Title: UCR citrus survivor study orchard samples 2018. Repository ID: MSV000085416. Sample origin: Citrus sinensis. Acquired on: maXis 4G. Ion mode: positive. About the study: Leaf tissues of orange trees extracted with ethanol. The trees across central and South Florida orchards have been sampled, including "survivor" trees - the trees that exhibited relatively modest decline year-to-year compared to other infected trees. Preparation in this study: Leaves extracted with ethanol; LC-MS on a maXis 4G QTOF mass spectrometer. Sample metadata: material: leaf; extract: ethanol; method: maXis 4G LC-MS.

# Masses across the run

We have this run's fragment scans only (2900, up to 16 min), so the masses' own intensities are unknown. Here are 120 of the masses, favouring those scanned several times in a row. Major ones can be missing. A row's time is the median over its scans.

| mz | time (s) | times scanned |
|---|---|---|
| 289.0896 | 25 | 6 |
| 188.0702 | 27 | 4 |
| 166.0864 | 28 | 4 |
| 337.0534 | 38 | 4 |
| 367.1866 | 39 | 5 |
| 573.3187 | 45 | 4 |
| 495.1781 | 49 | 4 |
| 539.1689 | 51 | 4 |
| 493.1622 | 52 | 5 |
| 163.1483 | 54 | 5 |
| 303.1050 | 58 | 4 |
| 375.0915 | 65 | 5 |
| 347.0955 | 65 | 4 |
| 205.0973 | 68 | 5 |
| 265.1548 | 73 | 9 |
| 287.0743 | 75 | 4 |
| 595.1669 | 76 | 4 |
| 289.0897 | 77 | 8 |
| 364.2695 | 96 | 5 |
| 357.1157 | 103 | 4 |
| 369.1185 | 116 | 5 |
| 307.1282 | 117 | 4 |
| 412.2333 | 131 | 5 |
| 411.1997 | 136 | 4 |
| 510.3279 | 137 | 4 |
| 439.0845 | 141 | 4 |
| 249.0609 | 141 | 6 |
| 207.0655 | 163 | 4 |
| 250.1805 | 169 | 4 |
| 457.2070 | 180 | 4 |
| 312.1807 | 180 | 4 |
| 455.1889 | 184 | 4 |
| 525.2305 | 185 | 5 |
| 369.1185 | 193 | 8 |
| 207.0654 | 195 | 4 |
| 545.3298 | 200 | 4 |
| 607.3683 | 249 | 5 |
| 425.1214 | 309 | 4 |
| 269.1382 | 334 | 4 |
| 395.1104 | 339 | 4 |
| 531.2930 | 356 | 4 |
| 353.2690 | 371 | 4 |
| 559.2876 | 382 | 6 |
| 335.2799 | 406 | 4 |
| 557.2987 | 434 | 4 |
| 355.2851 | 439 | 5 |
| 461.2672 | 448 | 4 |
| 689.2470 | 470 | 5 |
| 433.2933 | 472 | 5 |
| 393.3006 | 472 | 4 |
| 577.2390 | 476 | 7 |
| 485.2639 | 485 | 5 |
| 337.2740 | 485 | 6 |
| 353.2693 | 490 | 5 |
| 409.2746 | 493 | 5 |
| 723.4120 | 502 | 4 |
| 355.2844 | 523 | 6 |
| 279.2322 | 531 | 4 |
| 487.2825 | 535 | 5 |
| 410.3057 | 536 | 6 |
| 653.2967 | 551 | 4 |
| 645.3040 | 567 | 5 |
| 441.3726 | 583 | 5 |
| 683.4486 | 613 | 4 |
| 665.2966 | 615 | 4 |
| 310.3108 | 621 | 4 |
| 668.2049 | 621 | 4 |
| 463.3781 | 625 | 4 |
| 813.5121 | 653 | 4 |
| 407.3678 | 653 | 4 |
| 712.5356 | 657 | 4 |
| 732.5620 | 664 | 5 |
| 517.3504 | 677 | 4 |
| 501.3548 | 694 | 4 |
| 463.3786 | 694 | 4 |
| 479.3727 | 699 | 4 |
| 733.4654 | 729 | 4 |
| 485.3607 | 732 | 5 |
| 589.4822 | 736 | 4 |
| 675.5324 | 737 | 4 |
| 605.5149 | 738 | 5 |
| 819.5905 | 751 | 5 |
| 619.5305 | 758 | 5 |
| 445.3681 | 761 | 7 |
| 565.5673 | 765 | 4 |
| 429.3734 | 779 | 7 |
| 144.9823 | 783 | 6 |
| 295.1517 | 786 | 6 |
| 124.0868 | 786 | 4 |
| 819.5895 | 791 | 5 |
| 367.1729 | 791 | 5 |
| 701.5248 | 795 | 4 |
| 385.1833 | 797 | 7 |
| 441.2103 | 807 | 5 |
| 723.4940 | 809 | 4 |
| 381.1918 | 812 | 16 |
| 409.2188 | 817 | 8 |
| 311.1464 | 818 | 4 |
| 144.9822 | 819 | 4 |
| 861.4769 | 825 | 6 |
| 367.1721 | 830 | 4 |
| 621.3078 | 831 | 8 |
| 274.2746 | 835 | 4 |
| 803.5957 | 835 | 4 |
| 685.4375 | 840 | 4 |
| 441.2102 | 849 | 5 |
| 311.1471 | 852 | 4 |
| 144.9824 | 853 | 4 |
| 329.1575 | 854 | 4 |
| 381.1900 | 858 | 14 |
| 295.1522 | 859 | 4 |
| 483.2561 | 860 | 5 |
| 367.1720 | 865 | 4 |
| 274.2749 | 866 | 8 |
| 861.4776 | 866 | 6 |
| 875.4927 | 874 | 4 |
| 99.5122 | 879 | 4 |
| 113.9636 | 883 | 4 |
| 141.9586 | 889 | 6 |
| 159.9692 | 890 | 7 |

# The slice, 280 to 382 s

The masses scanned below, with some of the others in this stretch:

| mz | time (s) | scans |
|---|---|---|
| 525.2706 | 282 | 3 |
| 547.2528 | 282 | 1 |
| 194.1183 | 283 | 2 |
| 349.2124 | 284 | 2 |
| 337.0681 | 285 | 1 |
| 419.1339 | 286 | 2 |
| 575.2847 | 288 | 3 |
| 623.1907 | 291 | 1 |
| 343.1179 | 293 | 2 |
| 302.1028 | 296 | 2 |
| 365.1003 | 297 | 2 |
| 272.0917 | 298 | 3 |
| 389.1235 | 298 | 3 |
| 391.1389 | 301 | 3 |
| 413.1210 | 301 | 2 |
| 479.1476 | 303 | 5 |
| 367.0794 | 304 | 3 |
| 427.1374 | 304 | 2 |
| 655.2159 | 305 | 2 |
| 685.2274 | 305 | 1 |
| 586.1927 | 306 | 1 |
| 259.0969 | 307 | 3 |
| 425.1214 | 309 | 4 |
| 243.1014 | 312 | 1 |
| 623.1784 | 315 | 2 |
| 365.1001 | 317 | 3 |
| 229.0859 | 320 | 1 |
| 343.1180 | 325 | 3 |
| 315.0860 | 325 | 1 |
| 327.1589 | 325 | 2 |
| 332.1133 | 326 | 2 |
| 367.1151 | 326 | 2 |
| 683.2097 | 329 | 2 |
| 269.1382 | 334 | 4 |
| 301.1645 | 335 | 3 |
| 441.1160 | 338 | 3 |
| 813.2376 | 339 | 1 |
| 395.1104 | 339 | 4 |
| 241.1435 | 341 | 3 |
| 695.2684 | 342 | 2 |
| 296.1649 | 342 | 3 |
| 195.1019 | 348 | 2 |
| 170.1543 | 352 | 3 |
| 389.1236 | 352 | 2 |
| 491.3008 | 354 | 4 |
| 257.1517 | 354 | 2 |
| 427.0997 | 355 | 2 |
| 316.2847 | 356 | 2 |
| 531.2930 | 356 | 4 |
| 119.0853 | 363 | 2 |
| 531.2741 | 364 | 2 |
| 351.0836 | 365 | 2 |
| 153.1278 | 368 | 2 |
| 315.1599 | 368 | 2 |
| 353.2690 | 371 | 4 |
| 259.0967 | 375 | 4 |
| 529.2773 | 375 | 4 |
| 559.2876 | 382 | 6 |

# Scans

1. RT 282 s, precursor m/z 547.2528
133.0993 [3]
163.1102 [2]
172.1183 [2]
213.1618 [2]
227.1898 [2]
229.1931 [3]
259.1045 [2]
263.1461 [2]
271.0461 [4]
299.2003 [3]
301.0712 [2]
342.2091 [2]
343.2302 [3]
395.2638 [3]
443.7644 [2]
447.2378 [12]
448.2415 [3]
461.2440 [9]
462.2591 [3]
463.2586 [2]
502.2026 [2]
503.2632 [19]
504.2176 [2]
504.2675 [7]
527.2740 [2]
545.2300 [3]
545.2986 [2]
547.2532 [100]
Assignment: Best ion formula, uncertain: C27H40NaO10+.
Fragment ions:
- 163.1102 C9H16NaO+
- 271.0461 C11H11O8+
- 299.2003 C20H27O2+
- 447.2378 C25H35O7+ (C2H5NaO3 lost)
- 503.2632 C26H40NaO8+ (CO2 lost)
- 547.2532 precursor

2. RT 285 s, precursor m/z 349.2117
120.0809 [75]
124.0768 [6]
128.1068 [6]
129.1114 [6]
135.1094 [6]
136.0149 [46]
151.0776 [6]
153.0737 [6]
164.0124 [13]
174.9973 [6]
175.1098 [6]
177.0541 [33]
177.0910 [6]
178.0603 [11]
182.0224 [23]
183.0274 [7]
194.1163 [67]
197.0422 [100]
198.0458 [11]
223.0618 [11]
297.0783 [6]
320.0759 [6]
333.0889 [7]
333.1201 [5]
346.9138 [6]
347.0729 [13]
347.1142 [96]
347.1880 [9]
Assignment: Ion formula C19H29N2O4+; adduct and structure open. A better scan would help confirm this.

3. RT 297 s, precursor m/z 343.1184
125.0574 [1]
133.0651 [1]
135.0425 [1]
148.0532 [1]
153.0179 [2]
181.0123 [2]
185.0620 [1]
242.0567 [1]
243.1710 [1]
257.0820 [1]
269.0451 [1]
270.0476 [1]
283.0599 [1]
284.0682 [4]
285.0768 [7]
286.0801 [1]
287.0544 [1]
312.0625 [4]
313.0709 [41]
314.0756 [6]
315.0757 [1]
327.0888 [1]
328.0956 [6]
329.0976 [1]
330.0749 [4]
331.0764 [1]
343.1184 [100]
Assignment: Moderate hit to 6-Demethoxytangeretin, COc1ccc(-c2cc(=O)c3c(OC)cc(OC)c(OC)c3o2)cc1; C19H18O6 as [M+H]+. The formula is firmer than the structure. Belongs to Phenylpropanoids and polyketides / Flavonoids.
Fragment ions:
- 133.0651 C9H9O+
- 153.0179 C7H5O4+ (C12H14O2 lost)
- 181.0123 C8H5O5+ (C11H14O lost)
- 257.0820 C15H13O4+ (C4H6O2 lost)
- 283.0599 C16H11O5+ (C3H8O lost)
- 285.0768 C16H13O5+ (C3H6O lost)
- 313.0709 C17H13O6+ (C2H6 lost)
- 328.0956 C18H16O6+•
- 343.1184 precursor

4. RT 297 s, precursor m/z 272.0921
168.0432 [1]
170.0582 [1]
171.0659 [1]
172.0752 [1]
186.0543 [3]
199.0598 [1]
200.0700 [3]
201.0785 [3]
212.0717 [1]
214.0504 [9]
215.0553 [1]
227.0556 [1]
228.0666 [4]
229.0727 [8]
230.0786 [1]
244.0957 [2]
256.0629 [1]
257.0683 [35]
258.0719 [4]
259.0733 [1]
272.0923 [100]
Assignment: Ion C15H14NO4+, likely [M+H]+ of C15H13NO4; structure open.
Fragment ions:
- 186.0543 C11H8NO2+ (C4H6O2 lost)
- 200.0700 C12H10NO2+ (C3H4O2 lost)
- 214.0504 C12H8NO3+ (C3H6O lost)
- 228.0666 C13H10NO3+ (C2H4O lost)
- 229.0727 C13H11NO3+•
- 244.0957 C14H14NO3+ (CO lost)
- 257.0683 C14H11NO4+•
- 272.0923 precursor
Ranked candidates for C15H13NO4 [M+H]+:
- 6,8-dimethoxy-3-methyl-9H-carbazole-1,4-dione, COc1cc(OC)c2[nH]c3c(c2c1)C(=O)C(C)=CC3=O 0.10
- 5,7-dimethoxy-3-methyl-9H-carbazole-1,4-dione, COc1cc(OC)c2c3c([nH]c2c1)C(=O)C=C(C)C3=O 0.07
- 3,6-dimethoxy-2-methyl-9H-carbazole-1,4-dione, COC1=C(C)C(=O)c2[nH]c3ccc(OC)cc3c2C1=O 0.04
- 8-hydroxy-3,7-dimethoxy-4-methylindeno[1,2-b]pyridin-5-one, COc1cc2c(cc1O)-c1ncc(OC)c(C)c1C2=O 0.03
- other 0.76

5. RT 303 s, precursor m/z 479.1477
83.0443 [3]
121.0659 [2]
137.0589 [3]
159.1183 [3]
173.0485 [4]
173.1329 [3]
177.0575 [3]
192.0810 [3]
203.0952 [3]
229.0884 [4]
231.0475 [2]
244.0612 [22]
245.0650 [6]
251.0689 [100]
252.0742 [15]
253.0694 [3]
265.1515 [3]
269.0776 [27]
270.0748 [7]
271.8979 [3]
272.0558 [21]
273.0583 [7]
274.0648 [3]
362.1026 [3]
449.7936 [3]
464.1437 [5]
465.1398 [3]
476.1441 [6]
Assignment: Ion formula C28H24NaO6+; adduct and structure open.
Fragment ions:
- 269.0776 C14H14NaO4+

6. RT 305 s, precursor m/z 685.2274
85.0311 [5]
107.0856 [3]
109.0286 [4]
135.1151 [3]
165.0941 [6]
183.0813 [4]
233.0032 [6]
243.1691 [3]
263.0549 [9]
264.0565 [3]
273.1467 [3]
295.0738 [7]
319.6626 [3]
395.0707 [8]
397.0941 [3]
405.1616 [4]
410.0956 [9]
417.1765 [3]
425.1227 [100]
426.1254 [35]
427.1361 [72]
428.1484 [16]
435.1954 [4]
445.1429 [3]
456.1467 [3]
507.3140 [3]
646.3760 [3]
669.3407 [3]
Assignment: Tentatively 6-Demethoxytangeretin, COc1ccc(-c2cc(=O)c3c(OC)cc(OC)c(OC)c3o2)cc1 or a related isomer (C19H18O6, [2M+H]+). Another ion of the same compound would help confirm this.
Fragment ions:
- 109.0286 C6H5O2+
- 183.0813 C13H11O+
- 263.0549 C13H11O6+
- 295.0738 C21H11O2+
- 425.1227 C23H21O8+
- 428.1484 C23H24O8+•
- 435.1954 C30H27O3+

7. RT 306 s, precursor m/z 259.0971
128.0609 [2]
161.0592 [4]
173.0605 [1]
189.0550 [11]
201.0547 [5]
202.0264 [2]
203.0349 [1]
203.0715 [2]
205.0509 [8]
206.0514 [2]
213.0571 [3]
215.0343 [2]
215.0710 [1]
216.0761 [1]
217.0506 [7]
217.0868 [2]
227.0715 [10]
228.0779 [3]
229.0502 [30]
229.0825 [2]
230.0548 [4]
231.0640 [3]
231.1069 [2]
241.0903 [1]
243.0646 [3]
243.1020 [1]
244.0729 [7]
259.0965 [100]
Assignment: Ion C15H15O4+, likely [M+H]+ of C15H14O4; structure open. Class: Coumarins and derivatives.
Fragment ions:
- 161.0592 C10H9O2+ (C5H6O2 lost)
- 173.0605 C11H9O2+ (C4H6O2 lost)
- 189.0550 C11H9O3+ (C4H6O lost)
- 201.0547 C12H9O3+ (C3H6O lost)
- 203.0349 C11H7O4+ (C4H8 lost)
- 215.0343 C12H7O4+ (C3H8 lost)
- 215.0710 C13H11O3+ (C2H4O lost)
- 217.0506 C12H9O4+ (C3H6 lost)
- 217.0868 C13H13O3+ (C2H2O lost)
- 228.0779 C14H12O3+•
- 229.0502 C13H9O4+ (C2H6 lost)
- 231.0640 C13H11O4+ (C2H4 lost)
- 243.0646 C14H11O4+ (CH4 lost)
- 244.0729 C14H12O4+•
- 259.0965 precursor
Ranked candidates for C15H14O4 [M+H]+:
- Xanthoxyletin, COc1c2c(cc3oc(=O)ccc13)OC(C)(C)C=C2 0.24
- 5-Methoxyseselin, COc1cc2c(c3oc(=O)ccc13)C=CC(C)(C)O2 0.07
- other 0.69

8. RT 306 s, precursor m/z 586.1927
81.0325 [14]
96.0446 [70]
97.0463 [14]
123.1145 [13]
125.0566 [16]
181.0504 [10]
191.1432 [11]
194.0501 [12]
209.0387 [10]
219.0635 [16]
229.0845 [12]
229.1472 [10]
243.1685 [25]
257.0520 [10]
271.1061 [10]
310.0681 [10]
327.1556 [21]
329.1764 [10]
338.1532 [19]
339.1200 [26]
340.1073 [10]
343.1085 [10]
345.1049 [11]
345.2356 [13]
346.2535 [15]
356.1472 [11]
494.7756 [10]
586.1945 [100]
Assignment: Small ions: 96.0446 C5H6NO+.

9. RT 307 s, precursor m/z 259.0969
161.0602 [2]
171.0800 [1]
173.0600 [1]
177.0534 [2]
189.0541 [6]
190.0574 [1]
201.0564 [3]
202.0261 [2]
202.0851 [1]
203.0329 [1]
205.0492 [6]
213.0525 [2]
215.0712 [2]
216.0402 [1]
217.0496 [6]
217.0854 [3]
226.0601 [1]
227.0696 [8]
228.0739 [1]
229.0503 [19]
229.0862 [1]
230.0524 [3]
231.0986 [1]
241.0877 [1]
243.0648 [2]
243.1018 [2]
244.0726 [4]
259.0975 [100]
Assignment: Ion formula C15H15O4+; adduct and structure open. Class: Coumarins and derivatives.
Fragment ions:
- 161.0602 C10H9O2+ (C5H6O2 lost)
- 171.0800 C12H11O+ (C3H4O3 lost)
- 173.0600 C11H9O2+ (C4H6O2 lost)
- 189.0541 C11H9O3+ (C4H6O lost)
- 203.0329 C11H7O4+ (C4H8 lost)
- 205.0492 C11H9O4+ (C4H6 lost)
- 215.0712 C13H11O3+ (C2H4O lost)
- 217.0496 C12H9O4+ (C3H6 lost)
- 217.0854 C13H13O3+ (C2H2O lost)
- 227.0696 C14H11O3+ (CH4O lost)
- 229.0503 C13H9O4+ (C2H6 lost)
- 229.0862 C14H13O3+ (CH2O lost)
- 243.0648 C14H11O4+ (CH4 lost)
- 244.0726 C14H12O4+•
- 259.0975 precursor

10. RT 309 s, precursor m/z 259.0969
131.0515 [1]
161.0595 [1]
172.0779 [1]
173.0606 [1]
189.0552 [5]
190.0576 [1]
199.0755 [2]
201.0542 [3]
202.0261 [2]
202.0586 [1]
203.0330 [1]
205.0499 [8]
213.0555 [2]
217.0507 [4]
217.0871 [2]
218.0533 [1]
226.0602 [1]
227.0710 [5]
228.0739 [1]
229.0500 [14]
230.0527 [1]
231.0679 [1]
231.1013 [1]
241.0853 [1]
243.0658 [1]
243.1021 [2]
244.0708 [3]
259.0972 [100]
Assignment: Ion formula C15H15O4+; adduct and structure open. Class: Coumarins and derivatives.
Fragment ions:
- 161.0595 C10H9O2+ (C5H6O2 lost)
- 173.0606 C11H9O2+ (C4H6O2 lost)
- 189.0552 C11H9O3+ (C4H6O lost)
- 199.0755 C13H11O2+ (C2H4O2 lost)
- 201.0542 C12H9O3+ (C3H6O lost)
- 202.0261 C11H6O4+•
- 203.0330 C11H7O4+ (C4H8 lost)
- 205.0499 C11H9O4+ (C4H6 lost)
- 213.0555 C13H9O3+ (C2H6O lost)
- 227.0710 C14H11O3+ (CH4O lost)
- 229.0500 C13H9O4+ (C2H6 lost)
- 231.1013 C14H15O3+ (CO lost)
- 241.0853 C15H13O3+ (H2O lost)
- 243.0658 C14H11O4+ (CH4 lost)
- 259.0972 precursor

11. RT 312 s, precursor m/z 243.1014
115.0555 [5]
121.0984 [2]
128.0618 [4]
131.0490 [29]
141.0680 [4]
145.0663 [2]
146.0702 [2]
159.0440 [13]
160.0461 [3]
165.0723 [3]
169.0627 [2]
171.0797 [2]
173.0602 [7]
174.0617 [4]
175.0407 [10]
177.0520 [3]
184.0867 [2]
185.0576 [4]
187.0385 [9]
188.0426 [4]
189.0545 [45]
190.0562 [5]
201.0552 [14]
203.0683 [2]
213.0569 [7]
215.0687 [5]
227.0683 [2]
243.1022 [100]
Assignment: Ion formula C15H15O3+; adduct and structure open. Class: Coumarins and derivatives.
Fragment ions:
- 131.0490 C9H7O+ (C6H8O2 lost)
- 159.0440 C10H7O2+ (C5H8O lost)
- 171.0797 C12H11O+ (C3H4O2 lost)
- 173.0602 C11H9O2+ (C4H6O lost)
- 187.0385 C11H7O3+ (C4H8 lost)
- 189.0545 C11H9O3+ (C4H6 lost)
- 201.0552 C12H9O3+ (C3H6 lost)
- 243.1022 precursor

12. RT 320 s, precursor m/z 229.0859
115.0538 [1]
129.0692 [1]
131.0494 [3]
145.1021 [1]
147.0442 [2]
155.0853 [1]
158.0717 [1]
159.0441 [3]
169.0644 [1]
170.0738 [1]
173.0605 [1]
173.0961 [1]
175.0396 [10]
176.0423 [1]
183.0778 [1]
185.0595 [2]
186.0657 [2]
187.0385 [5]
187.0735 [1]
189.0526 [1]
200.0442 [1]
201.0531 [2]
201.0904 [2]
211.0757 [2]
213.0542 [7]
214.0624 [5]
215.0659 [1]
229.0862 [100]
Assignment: Ion formula C14H13O3+; adduct and structure open. Class: Coumarins and derivatives.
Fragment ions:
- 115.0538 C9H7+ (C5H6O3 lost)
- 129.0692 C10H9+ (C4H4O3 lost)
- 131.0494 C9H7O+ (C5H6O2 lost)
- 145.1021 C11H13+ (C3O3 lost)
- 147.0442 C9H7O2+ (C5H6O lost)
- 155.0853 C12H11+ (C2H2O3 lost)
- 159.0441 C10H7O2+ (C4H6O lost)
- 169.0644 C12H9O+ (C2H4O2 lost)
- 173.0605 C11H9O2+ (C3H4O lost)
- 173.0961 C12H13O+ (C2O2 lost)
- 175.0396 C10H7O3+ (C4H6 lost)
- 185.0595 C12H9O2+ (C2H4O lost)
- 187.0385 C11H7O3+ (C3H6 lost)
- 201.0904 C13H13O2+ (CO lost)
- 211.0757 C14H11O2+ (H2O lost)
- 213.0542 C13H9O3+ (CH4 lost)
- 214.0624 C13H10O3+•
- 229.0862 precursor

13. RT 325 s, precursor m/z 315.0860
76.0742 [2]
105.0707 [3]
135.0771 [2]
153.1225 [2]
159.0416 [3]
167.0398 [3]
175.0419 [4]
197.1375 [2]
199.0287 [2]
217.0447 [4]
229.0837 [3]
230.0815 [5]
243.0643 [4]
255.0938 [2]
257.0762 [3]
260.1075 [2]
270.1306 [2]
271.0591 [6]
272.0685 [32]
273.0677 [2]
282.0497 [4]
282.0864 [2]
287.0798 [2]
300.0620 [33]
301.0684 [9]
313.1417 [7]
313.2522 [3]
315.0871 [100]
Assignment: Ion C17H15O6+, likely [M+H]+ of C17H14O6; structure open. Class: Flavonoids.
Fragment ions:
- 105.0707 C8H9+
- 243.0643 C14H11O4+ (C3H4O2 lost)
- 271.0591 C15H11O5+ (C2H4O lost)
- 272.0685 C15H12O5+•
- 300.0620 C16H12O6+•
- 315.0871 precursor
Ranked candidates for C17H14O6 [M+H]+:
- Pilloin, COc1cc(O)c2c(=O)cc(-c3ccc(OC)c(O)c3)oc2c1 0.29
- other 0.71

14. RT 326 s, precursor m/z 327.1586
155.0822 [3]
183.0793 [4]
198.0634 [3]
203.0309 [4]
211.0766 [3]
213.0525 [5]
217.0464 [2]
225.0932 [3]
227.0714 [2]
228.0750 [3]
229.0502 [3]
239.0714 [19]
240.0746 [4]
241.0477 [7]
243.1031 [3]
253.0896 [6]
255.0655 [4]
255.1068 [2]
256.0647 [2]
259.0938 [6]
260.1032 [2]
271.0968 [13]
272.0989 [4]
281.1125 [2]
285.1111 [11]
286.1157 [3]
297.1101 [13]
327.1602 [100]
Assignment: Ion formula C20H23O4+; adduct and structure open. A better scan would help confirm this.

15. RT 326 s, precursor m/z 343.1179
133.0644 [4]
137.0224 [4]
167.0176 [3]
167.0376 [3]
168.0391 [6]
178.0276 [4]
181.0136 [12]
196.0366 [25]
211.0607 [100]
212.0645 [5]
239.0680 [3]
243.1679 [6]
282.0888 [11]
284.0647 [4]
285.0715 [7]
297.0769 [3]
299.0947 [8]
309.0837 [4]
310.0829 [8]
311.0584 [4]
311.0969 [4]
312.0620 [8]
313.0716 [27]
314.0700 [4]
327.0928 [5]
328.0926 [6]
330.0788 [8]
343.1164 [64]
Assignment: Ion C19H19O6+, likely [M+H]+ of C19H18O6; structure open.
Fragment ions:
- 181.0136 C8H5O5+ (C11H14O lost)
- 196.0366 C9H8O5+•
- 211.0607 C10H11O5+ (C9H8O lost)
- 282.0888 C17H14O4+•
- 313.0716 C17H13O6+ (C2H6 lost)
- 343.1164 precursor

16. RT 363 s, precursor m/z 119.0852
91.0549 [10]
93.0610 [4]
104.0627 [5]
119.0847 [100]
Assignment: Ion formula C9H11+; adduct and structure open.
Fragment ions:
- 91.0549 C7H7+ (C2H4 lost)
- 104.0627 C8H8+•
- 119.0847 precursor

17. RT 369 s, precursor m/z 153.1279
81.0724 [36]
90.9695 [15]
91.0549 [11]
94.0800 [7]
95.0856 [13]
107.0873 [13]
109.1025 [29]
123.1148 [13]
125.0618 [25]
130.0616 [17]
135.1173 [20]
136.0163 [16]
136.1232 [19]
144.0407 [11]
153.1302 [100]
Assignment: Neutral losses: H2O to 135.1173. Small ions: 135.1173 C10H15+, 95.0856 C7H11+.

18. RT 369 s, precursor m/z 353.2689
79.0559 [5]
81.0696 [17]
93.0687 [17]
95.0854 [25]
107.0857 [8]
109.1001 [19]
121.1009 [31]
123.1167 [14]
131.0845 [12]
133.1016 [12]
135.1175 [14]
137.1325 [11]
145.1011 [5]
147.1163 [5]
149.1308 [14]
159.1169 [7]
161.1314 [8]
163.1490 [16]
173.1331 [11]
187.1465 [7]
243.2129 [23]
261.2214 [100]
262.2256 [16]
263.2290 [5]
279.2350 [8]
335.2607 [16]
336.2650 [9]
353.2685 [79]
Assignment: Ion formula C21H37O4+; adduct and structure open. Class: Fatty Acyls.
Fragment ions:
- 81.0696 C6H9+
- 95.0854 C7H11+
- 107.0857 C8H11+
- 121.1009 C9H13+
- 123.1167 C9H15+
- 131.0845 C10H11+
- 133.1016 C10H13+
- 135.1175 C10H15+
- 137.1325 C10H17+
- 145.1011 C11H13+
- 147.1163 C11H15+
- 159.1169 C12H15+
- 163.1490 C12H19+ (C9H18O4 lost)
- 173.1331 C13H17+
- 261.2214 C18H29O+ (C3H8O3 lost)

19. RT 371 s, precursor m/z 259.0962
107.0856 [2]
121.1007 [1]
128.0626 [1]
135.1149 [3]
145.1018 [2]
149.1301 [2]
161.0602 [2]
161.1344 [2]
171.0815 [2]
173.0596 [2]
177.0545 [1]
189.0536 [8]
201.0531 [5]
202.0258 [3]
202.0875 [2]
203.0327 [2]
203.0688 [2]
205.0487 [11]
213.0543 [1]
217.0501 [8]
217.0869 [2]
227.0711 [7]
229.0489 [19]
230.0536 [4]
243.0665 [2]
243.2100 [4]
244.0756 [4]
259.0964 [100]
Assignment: Ion C15H15O4+, likely [M+H]+ of C15H14O4; structure open.
Fragment ions:
- 107.0856 C8H11+ (C7H4O4 lost)
- 145.1018 C11H13+ (C4H2O4 lost)
- 161.0602 C10H9O2+ (C5H6O2 lost)
- 173.0596 C11H9O2+ (C4H6O2 lost)
- 177.0545 C10H9O3+ (C5H6O lost)
- 189.0536 C11H9O3+ (C4H6O lost)
- 202.0258 C11H6O4+•
- 205.0487 C11H9O4+ (C4H6 lost)
- 213.0543 C13H9O3+ (C2H6O lost)
- 217.0501 C12H9O4+ (C3H6 lost)
- 217.0869 C13H13O3+ (C2H2O lost)
- 227.0711 C14H11O3+ (CH4O lost)
- 229.0489 C13H9O4+ (C2H6 lost)
- 259.0964 precursor
Ranked candidates for C15H14O4 [M+H]+:
- Xanthoxyletin, COc1c2c(cc3oc(=O)ccc13)OC(C)(C)C=C2 0.24
- 5-Methoxyseselin, COc1cc2c(c3oc(=O)ccc13)C=CC(C)(C)O2 0.07
- other 0.69

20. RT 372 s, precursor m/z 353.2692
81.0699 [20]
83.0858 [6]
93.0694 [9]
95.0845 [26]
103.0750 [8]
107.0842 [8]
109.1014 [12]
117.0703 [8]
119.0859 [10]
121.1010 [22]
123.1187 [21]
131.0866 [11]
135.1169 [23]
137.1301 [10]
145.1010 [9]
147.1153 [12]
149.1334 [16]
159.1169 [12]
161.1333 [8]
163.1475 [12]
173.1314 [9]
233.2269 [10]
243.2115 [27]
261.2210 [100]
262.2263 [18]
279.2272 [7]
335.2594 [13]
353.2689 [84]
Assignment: Ion formula C21H37O4+; adduct and structure open. Class: Fatty Acyls.
Fragment ions:
- 81.0699 C6H9+
- 83.0858 C6H11+
- 93.0694 C7H9+
- 103.0750 C5H11O2+
- 109.1014 C8H13+
- 117.0703 C9H9+
- 119.0859 C9H11+
- 121.1010 C9H13+
- 135.1169 C10H15+
- 145.1010 C11H13+
- 149.1334 C11H17+
- 159.1169 C12H15+
- 161.1333 C12H17+ (C9H20O4 lost)
- 163.1475 C12H19+ (C9H18O4 lost)
- 233.2269 C17H29+ (C4H8O4 lost)
- 243.2115 C18H27+
- 261.2210 C18H29O+ (C3H8O3 lost)
- 335.2594 C21H35O3+ (H2O lost)
- 353.2689 precursor

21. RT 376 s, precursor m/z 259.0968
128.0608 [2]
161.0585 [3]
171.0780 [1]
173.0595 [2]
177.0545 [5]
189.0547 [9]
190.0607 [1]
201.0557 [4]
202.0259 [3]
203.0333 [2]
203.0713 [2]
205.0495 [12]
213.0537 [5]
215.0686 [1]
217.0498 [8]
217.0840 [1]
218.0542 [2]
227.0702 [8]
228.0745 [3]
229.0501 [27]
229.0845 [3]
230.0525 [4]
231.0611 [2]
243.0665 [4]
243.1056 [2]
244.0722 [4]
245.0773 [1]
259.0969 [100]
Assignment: Ion formula C15H15O4+; adduct and structure open. Class: Coumarins and derivatives.
Fragment ions:
- 173.0595 C11H9O2+ (C4H6O2 lost)
- 177.0545 C10H9O3+ (C5H6O lost)
- 189.0547 C11H9O3+ (C4H6O lost)
- 202.0259 C11H6O4+•
- 203.0333 C11H7O4+ (C4H8 lost)
- 205.0495 C11H9O4+ (C4H6 lost)
- 213.0537 C13H9O3+ (C2H6O lost)
- 217.0498 C12H9O4+ (C3H6 lost)
- 227.0702 C14H11O3+ (CH4O lost)
- 229.0501 C13H9O4+ (C2H6 lost)
- 243.0665 C14H11O4+ (CH4 lost)
- 244.0722 C14H12O4+•
- 259.0969 precursor

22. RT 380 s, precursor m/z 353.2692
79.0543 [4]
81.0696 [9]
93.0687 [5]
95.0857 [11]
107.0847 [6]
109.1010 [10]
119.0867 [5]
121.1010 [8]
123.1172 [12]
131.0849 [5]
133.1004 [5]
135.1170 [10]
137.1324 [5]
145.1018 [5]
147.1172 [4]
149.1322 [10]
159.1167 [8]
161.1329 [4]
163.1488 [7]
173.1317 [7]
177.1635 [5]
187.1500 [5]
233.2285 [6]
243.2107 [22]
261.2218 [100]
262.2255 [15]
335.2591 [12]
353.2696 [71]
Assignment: Ion formula C21H37O4+; adduct and structure open. Class: Fatty Acyls.
Fragment ions:
- 81.0696 C6H9+
- 95.0857 C7H11+
- 107.0847 C8H11+
- 109.1010 C8H13+
- 121.1010 C9H13+
- 123.1172 C9H15+
- 131.0849 C10H11+
- 133.1004 C10H13+
- 135.1170 C10H15+
- 137.1324 C10H17+
- 145.1018 C11H13+
- 147.1172 C11H15+
- 149.1322 C11H17+
- 159.1167 C12H15+
- 161.1329 C12H17+ (C9H20O4 lost)
- 163.1488 C12H19+ (C9H18O4 lost)
- 173.1317 C13H17+
- 177.1635 C13H21+ (C8H16O4 lost)
- 243.2107 C18H27+
- 261.2218 C18H29O+ (C3H8O3 lost)
- 335.2591 C21H35O3+ (H2O lost)
- 353.2696 precursor

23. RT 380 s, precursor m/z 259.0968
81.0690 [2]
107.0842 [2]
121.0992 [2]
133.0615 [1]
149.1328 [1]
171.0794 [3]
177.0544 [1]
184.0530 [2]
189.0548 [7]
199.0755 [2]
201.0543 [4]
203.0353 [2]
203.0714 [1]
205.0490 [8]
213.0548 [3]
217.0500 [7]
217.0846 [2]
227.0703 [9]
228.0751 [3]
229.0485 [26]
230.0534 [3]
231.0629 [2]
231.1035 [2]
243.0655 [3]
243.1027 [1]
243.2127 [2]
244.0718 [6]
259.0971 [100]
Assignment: Ion formula C15H15O4+; adduct and structure open.
Fragment ions:
- 81.0690 C6H9+ (C9H6O4 lost)
- 177.0544 C10H9O3+ (C5H6O lost)
- 189.0548 C11H9O3+ (C4H6O lost)
- 199.0755 C13H11O2+ (C2H4O2 lost)
- 201.0543 C12H9O3+ (C3H6O lost)
- 205.0490 C11H9O4+ (C4H6 lost)
- 213.0548 C13H9O3+ (C2H6O lost)
- 217.0500 C12H9O4+ (C3H6 lost)
- 227.0703 C14H11O3+ (CH4O lost)
- 229.0485 C13H9O4+ (C2H6 lost)
- 243.0655 C14H11O4+ (CH4 lost)
- 244.0718 C14H12O4+•
- 259.0971 precursor

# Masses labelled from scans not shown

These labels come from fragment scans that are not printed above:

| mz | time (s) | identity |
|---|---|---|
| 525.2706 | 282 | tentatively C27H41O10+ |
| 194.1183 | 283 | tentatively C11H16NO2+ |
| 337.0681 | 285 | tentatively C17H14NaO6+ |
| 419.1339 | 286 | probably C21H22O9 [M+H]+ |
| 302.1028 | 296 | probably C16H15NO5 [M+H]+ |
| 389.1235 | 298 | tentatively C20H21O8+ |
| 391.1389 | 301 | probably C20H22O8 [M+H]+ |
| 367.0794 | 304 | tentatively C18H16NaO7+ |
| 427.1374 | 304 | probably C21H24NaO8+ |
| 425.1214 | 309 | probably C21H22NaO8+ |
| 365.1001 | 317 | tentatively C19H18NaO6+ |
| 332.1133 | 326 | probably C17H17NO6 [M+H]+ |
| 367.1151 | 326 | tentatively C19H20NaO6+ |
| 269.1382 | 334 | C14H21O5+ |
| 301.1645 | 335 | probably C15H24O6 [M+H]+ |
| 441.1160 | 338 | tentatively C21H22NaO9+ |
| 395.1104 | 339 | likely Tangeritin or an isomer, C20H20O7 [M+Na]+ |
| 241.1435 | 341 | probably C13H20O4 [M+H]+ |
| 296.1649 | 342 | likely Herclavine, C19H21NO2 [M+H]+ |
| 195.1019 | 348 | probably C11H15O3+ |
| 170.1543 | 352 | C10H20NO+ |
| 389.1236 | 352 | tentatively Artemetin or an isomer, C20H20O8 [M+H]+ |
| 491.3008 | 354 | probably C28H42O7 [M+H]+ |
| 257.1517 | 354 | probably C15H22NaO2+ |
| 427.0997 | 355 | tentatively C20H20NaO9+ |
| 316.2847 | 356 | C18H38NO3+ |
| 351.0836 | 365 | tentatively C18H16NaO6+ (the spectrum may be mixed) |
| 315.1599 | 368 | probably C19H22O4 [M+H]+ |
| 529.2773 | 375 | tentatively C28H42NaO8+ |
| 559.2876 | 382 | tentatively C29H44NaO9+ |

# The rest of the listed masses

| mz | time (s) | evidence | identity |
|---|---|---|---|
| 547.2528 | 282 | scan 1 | tentatively C27H40NaO10+ |
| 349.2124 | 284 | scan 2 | probably C19H29N2O4+ |
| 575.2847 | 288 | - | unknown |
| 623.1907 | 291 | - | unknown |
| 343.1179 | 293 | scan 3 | tentatively 6-Demethoxytangeretin or an isomer, C19H18O6 [M+H]+ |
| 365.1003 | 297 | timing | probably [M+Na]+ of the molecule that gives 343.1179 (tentatively 6-Demethoxytangeretin or an isomer) |
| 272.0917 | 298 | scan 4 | probably C15H13NO4 [M+H]+ |
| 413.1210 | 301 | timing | probably [M+Na]+ of the molecule that gives 391.1389 (C20H22O8) |
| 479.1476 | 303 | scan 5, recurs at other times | C28H24NaO6+ (perhaps background, or a peak's tail) |
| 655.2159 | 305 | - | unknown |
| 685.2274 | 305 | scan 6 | tentatively 6-Demethoxytangeretin or an isomer, C19H18O6 [2M+H]+ |
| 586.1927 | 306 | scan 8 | unknown |
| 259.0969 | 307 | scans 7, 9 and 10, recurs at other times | probably C15H14O4 [M+H]+ (perhaps background, or a peak's tail) |
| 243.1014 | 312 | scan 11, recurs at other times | C15H15O3+ (perhaps background, or a peak's tail) |
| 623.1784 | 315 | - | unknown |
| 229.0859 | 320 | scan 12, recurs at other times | C14H13O3+ (perhaps background, or a peak's tail) |
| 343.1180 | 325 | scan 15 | probably C19H18O6 [M+H]+ |
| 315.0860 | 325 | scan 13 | probably C17H14O6 [M+H]+ |
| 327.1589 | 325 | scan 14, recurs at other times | probably C20H23O4+ (perhaps background, or a peak's tail) |
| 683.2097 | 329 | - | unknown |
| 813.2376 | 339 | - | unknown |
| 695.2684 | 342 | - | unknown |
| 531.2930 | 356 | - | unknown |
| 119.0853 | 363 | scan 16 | C9H11+ |
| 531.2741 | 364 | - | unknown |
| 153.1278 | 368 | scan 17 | unknown |
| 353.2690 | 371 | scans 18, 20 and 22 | C21H37O4+ |
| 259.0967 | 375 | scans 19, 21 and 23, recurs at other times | probably C15H14O4 [M+H]+ (perhaps background, or a peak's tail) |

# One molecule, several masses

- At 293 s, 2 masses probably come from one molecule, tentatively 6-Demethoxytangeretin or an isomer (C19H18O6): 343.1179 [M+H]+ and 365.1003 [M+Na]+.
- At 301 s, 2 masses probably come from one molecule, C20H22O8: 391.1389 [M+H]+ and 413.1210 [M+Na]+.